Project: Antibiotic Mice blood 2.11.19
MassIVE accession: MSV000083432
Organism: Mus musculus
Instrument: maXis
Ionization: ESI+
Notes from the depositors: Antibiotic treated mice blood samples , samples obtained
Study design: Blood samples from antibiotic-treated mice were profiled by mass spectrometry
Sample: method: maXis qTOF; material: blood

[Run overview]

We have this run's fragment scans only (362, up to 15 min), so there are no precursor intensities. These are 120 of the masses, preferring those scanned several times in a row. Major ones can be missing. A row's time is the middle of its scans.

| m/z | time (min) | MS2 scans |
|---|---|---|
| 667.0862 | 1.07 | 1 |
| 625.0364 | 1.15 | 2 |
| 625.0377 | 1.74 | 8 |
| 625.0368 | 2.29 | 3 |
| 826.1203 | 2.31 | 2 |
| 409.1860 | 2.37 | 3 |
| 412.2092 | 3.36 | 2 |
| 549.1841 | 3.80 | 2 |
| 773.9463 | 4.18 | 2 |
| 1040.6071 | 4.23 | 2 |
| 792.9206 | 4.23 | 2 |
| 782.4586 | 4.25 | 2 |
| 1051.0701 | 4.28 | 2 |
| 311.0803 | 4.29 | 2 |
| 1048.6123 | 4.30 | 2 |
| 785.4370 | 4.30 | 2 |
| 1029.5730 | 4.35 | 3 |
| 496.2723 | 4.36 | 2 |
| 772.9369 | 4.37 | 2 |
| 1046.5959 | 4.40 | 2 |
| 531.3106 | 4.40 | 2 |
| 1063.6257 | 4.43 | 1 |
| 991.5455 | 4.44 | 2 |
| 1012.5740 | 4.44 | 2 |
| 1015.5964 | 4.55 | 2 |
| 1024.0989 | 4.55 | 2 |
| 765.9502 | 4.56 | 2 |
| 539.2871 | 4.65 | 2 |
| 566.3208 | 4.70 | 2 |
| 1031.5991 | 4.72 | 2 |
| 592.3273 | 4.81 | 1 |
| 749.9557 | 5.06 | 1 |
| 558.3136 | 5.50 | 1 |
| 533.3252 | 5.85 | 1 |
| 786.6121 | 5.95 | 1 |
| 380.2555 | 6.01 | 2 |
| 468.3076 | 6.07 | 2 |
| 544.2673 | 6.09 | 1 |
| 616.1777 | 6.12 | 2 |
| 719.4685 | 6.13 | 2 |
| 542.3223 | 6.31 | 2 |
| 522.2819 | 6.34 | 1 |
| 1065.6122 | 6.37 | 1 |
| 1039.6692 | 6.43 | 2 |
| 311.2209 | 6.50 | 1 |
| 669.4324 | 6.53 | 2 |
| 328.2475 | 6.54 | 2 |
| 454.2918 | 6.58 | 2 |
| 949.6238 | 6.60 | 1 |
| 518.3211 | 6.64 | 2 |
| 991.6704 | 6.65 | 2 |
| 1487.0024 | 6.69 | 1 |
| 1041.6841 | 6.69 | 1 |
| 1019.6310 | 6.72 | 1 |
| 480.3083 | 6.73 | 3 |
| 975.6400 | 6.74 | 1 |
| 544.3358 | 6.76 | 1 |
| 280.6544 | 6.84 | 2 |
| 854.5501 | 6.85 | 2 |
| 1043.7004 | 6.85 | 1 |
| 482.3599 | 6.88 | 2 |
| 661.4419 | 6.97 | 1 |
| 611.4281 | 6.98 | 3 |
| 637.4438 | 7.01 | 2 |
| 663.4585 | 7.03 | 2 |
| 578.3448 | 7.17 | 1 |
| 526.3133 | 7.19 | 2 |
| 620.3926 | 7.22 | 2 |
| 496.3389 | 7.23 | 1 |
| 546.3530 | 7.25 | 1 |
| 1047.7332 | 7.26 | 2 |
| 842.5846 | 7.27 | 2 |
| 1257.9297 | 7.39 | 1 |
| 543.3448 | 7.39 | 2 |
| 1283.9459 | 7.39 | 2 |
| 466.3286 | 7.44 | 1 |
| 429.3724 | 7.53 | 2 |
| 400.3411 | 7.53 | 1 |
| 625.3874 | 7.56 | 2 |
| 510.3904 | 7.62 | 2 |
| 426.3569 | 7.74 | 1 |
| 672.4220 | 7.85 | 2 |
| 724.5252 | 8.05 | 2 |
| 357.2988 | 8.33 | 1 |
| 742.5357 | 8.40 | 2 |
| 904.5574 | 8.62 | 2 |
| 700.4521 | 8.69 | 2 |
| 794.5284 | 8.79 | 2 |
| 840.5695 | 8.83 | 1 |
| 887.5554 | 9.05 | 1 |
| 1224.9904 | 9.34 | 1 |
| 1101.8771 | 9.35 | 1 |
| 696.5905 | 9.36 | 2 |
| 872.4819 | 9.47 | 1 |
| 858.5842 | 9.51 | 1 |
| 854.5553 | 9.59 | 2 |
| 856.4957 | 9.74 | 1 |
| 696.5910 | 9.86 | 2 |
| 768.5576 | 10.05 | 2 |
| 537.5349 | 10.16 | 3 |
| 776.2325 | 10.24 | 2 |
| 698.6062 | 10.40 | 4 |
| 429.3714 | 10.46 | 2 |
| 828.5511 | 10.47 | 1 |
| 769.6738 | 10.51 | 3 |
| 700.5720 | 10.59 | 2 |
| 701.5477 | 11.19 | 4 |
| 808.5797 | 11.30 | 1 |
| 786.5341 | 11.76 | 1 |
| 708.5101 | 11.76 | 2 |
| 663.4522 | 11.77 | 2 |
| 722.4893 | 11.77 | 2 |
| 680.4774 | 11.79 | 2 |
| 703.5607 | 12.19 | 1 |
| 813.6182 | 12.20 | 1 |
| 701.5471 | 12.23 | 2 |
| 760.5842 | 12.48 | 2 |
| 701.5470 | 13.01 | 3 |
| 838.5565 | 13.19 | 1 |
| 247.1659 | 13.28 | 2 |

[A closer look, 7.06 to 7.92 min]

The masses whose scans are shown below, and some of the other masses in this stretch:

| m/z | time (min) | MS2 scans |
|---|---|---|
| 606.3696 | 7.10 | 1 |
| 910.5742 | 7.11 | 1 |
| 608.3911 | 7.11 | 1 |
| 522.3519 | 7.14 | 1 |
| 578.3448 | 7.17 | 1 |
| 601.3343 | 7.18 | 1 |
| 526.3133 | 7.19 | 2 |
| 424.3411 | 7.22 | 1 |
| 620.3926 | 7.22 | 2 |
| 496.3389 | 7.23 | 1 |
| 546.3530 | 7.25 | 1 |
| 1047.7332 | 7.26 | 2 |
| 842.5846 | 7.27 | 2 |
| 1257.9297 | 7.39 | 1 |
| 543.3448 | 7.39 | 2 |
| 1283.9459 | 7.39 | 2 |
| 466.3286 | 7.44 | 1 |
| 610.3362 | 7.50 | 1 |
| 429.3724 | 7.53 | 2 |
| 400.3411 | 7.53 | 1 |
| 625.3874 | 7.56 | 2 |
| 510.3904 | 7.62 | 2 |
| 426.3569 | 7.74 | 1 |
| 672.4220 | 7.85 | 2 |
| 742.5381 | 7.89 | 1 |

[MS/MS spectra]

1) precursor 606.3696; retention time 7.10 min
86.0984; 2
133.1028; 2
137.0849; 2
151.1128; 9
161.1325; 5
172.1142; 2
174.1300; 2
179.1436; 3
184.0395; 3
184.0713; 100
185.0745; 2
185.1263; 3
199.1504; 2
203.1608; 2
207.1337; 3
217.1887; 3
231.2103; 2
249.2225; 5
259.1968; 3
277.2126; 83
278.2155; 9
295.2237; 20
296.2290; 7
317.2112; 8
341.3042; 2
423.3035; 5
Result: By mass alone: 161.1325 C12H17+, 151.1128 C10H15O+. No confident formula. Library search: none.

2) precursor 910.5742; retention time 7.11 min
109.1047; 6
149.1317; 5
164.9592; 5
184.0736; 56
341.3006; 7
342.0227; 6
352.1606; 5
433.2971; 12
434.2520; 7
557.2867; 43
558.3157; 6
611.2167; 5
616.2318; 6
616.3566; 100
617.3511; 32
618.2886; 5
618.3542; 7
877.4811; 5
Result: Ion formula probably C47H86NNaO12P+. This ion alone may not settle the call. (p = 0.55).
Assigned peaks:
  m/z 149.1317 C11H17+
  m/z 164.9592 C3H2O6P+
  m/z 352.1606 C14H26NO9+

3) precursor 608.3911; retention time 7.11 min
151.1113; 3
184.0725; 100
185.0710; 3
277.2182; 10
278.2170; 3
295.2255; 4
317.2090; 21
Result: Formula candidates: C30H59NO9P+ 0.41. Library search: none.

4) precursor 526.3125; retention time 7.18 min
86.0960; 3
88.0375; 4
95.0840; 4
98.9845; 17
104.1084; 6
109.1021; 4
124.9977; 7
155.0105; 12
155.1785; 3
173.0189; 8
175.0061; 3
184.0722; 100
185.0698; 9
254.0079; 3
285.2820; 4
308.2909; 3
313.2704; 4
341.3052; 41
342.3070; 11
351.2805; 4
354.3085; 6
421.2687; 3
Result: A weak lead: LPS 18:0, C24H48NO9P, [M+H]+. (p = 0.56).
Assigned peaks:
  m/z 95.0840 C7H11+
  m/z 98.9845 H4O4P+
  m/z 109.1021 C8H13+
  m/z 155.0105 C3H8O5P+
  m/z 341.3052 C21H41O3+

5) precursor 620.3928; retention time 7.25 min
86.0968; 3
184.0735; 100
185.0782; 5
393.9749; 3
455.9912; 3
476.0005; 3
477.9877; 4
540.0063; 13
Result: Ion formula probably C31H59NO9P+.

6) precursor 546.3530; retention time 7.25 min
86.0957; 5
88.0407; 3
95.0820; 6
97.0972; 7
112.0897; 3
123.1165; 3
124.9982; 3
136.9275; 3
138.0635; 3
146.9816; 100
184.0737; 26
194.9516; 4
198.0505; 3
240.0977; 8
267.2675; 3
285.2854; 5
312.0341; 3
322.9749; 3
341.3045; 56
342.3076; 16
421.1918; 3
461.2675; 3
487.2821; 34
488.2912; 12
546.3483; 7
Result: Probably LPC 18:0, C26H54NO7P, as [M+Na]+. (p = 0.75).
Assigned peaks:
  m/z 86.0957 C5H12N+
  m/z 146.9816 C2H5NaO4P+
  m/z 341.3045 C21H41O3+
  m/z 487.2821 C23H45NaO7P+
  m/z 546.3483 precursor

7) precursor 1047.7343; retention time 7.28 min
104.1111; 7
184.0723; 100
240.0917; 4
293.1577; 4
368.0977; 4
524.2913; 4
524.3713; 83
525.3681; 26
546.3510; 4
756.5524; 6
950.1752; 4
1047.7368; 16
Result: Appears at about the same time as scan 6, and together they fit one molecule, C26H54NO7P, as [M+Na]+ there and [2M+H]+ here. So this ion is probably C52H109N2O14P2+.

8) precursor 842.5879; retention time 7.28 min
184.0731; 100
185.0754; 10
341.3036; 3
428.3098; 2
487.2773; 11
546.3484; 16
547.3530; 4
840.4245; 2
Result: C46H85NO10P+; most likely C46H84NO10P as [M+H]+. No structure assigned. (p = 0.84) Class: Glycerophospholipids.

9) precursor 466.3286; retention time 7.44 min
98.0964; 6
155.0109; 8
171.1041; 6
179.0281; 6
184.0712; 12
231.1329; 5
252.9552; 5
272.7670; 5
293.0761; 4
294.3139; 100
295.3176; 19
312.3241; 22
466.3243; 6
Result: C23H49NO6P+; most likely C23H48NO6P as [M+H]+. No structure assigned. (p = 0.95). Class: Glycerophospholipids.
Assigned peaks:
  m/z 98.0964 C6H12N+
  m/z 155.0109 C3H8O5P+
  m/z 294.3139 C20H40N+
  m/z 312.3241 C20H42NO+
  m/z 466.3243 precursor
Structure candidates for C23H48NO6P [M+H]+, most likely first:
  CCCCCCCCC=CCCCCCCCCNCCOP(=O)(O)OCC(O)CO (in silico) (0.09)
  none of these (0.91)

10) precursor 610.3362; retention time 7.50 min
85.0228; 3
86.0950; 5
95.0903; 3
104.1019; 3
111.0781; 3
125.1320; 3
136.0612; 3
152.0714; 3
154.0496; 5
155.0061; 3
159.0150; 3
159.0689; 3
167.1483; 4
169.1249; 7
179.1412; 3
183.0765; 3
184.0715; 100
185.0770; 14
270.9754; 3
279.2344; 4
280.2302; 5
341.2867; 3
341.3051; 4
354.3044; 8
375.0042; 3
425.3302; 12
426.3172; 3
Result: A weak lead: PS 22:1;O, C28H52NO11P, [M+H]+. (p = 0.76).
Assigned peaks:
  m/z 86.0950 C5H12N+
  m/z 154.0496 C7H8NO3+
  m/z 341.3051 C21H41O3+

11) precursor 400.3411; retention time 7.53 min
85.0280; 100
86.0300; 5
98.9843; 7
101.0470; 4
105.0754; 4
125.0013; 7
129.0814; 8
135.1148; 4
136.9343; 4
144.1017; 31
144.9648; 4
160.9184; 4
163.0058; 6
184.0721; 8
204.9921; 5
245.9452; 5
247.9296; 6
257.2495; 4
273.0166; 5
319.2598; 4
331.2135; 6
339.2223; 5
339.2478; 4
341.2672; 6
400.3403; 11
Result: acylcarnitine; CAR 16:0; C23H45NO4; [M+H]+. Branching and the place of the chain on the backbone are not determined.
Assigned peaks:
  m/z 85.0280 C4H5O2+
  m/z 144.1017 C7H14NO2+
  m/z 341.2672 C20H37O4+
  m/z 400.3403 precursor

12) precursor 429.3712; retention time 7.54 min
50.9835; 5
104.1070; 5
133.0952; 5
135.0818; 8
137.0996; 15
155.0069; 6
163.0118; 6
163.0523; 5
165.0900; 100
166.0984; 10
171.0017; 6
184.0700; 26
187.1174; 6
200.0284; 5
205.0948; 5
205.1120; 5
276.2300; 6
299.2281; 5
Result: Ion formula probably C29H49O2+. (p = 0.90).
Assigned peaks:
  m/z 165.0900 C10H13O2+

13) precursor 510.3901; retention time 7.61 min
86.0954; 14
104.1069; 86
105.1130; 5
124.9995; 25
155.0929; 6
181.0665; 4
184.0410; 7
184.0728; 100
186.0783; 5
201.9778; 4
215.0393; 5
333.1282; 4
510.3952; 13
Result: Probably LPC O-18:0, C26H56NO6P, as [M+H]+. (p = 0.76).
Assigned peaks:
  m/z 86.0954 C5H12N+
  m/z 104.1069 C5H14NO+
  m/z 124.9995 C2H6O4P+
  m/z 510.3952 precursor

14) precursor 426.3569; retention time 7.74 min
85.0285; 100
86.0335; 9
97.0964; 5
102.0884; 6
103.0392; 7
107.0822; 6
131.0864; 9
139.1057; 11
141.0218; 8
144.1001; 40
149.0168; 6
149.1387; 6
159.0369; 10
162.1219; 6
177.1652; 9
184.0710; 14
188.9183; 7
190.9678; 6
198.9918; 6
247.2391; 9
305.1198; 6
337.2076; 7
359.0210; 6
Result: The ion is C25H48NO4+. (p = 0.97).
Assigned peaks:
  m/z 85.0285 C4H5O2+
  m/z 103.0392 C4H7O3+
  m/z 131.0864 C10H11+

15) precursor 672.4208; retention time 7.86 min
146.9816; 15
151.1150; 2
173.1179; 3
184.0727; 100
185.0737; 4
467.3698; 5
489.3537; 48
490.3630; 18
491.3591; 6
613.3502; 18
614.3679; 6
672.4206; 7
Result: Ion formula probably C33H64NNaO9P+. (p = 0.63).
Assigned peaks:
  m/z 146.9816 C2H5NaO4P+
  m/z 613.3502 C30H55NaO9P+
  m/z 672.4206 precursor

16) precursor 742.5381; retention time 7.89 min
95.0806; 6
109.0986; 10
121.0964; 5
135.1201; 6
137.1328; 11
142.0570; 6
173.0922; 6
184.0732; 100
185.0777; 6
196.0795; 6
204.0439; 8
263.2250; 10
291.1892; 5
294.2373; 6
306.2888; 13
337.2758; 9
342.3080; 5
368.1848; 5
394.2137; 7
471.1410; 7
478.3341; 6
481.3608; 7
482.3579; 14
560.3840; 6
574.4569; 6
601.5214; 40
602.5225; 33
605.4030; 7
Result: The ion is C41H77NO8P+. (p = 0.98). Class: Glycerophospholipids.
Assigned peaks:
  m/z 137.1328 C10H17+
  m/z 482.3579 C24H53NO6P+
  m/z 601.5214 C39H69O4+
  m/z 602.5225 C35H73NO4P+

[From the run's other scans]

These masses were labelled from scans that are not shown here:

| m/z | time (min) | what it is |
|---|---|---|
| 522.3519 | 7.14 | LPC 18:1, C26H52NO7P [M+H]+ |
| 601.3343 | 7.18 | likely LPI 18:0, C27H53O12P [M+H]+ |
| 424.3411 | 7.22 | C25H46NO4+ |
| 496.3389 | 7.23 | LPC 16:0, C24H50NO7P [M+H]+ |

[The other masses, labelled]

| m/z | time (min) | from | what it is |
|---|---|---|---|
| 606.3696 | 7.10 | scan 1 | unlabelled |
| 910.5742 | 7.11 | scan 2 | tentatively C47H86NNaO12P+ |
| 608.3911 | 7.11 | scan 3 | unlabelled |
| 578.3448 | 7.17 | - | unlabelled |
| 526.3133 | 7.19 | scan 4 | tentatively LPS 18:0, C24H48NO9P [M+H]+ |
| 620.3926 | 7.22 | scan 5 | tentatively C31H59NO9P+ |
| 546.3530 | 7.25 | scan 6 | likely LPC 18:0, C26H54NO7P [M+Na]+ |
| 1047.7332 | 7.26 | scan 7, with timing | probably [2M+H]+ of the molecule that gives 546.3530 (likely LPC 18:0) |
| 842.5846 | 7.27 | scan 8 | probably C46H84NO10P [M+H]+ |
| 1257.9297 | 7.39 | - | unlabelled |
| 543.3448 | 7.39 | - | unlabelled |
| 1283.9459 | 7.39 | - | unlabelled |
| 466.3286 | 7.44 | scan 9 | probably C23H48NO6P [M+H]+ |
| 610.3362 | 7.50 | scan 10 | tentatively PS 22:1;O, C28H52NO11P [M+H]+ |
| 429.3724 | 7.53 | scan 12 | tentatively C29H49O2+ |
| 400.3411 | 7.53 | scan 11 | CAR 16:0, C23H45NO4 [M+H]+ |
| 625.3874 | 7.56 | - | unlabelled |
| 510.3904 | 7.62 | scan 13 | likely LPC O-18:0, C26H56NO6P [M+H]+ |
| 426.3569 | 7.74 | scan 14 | C25H48NO4+ |
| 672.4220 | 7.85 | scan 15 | tentatively C33H64NNaO9P+ |
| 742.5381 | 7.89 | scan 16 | C41H77NO8P+ |

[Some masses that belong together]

- At 7.25 min, 2 masses probably come from one molecule, likely LPC 18:0 (C26H54NO7P): 546.3530 [M+Na]+ and 1047.7332 [2M+H]+.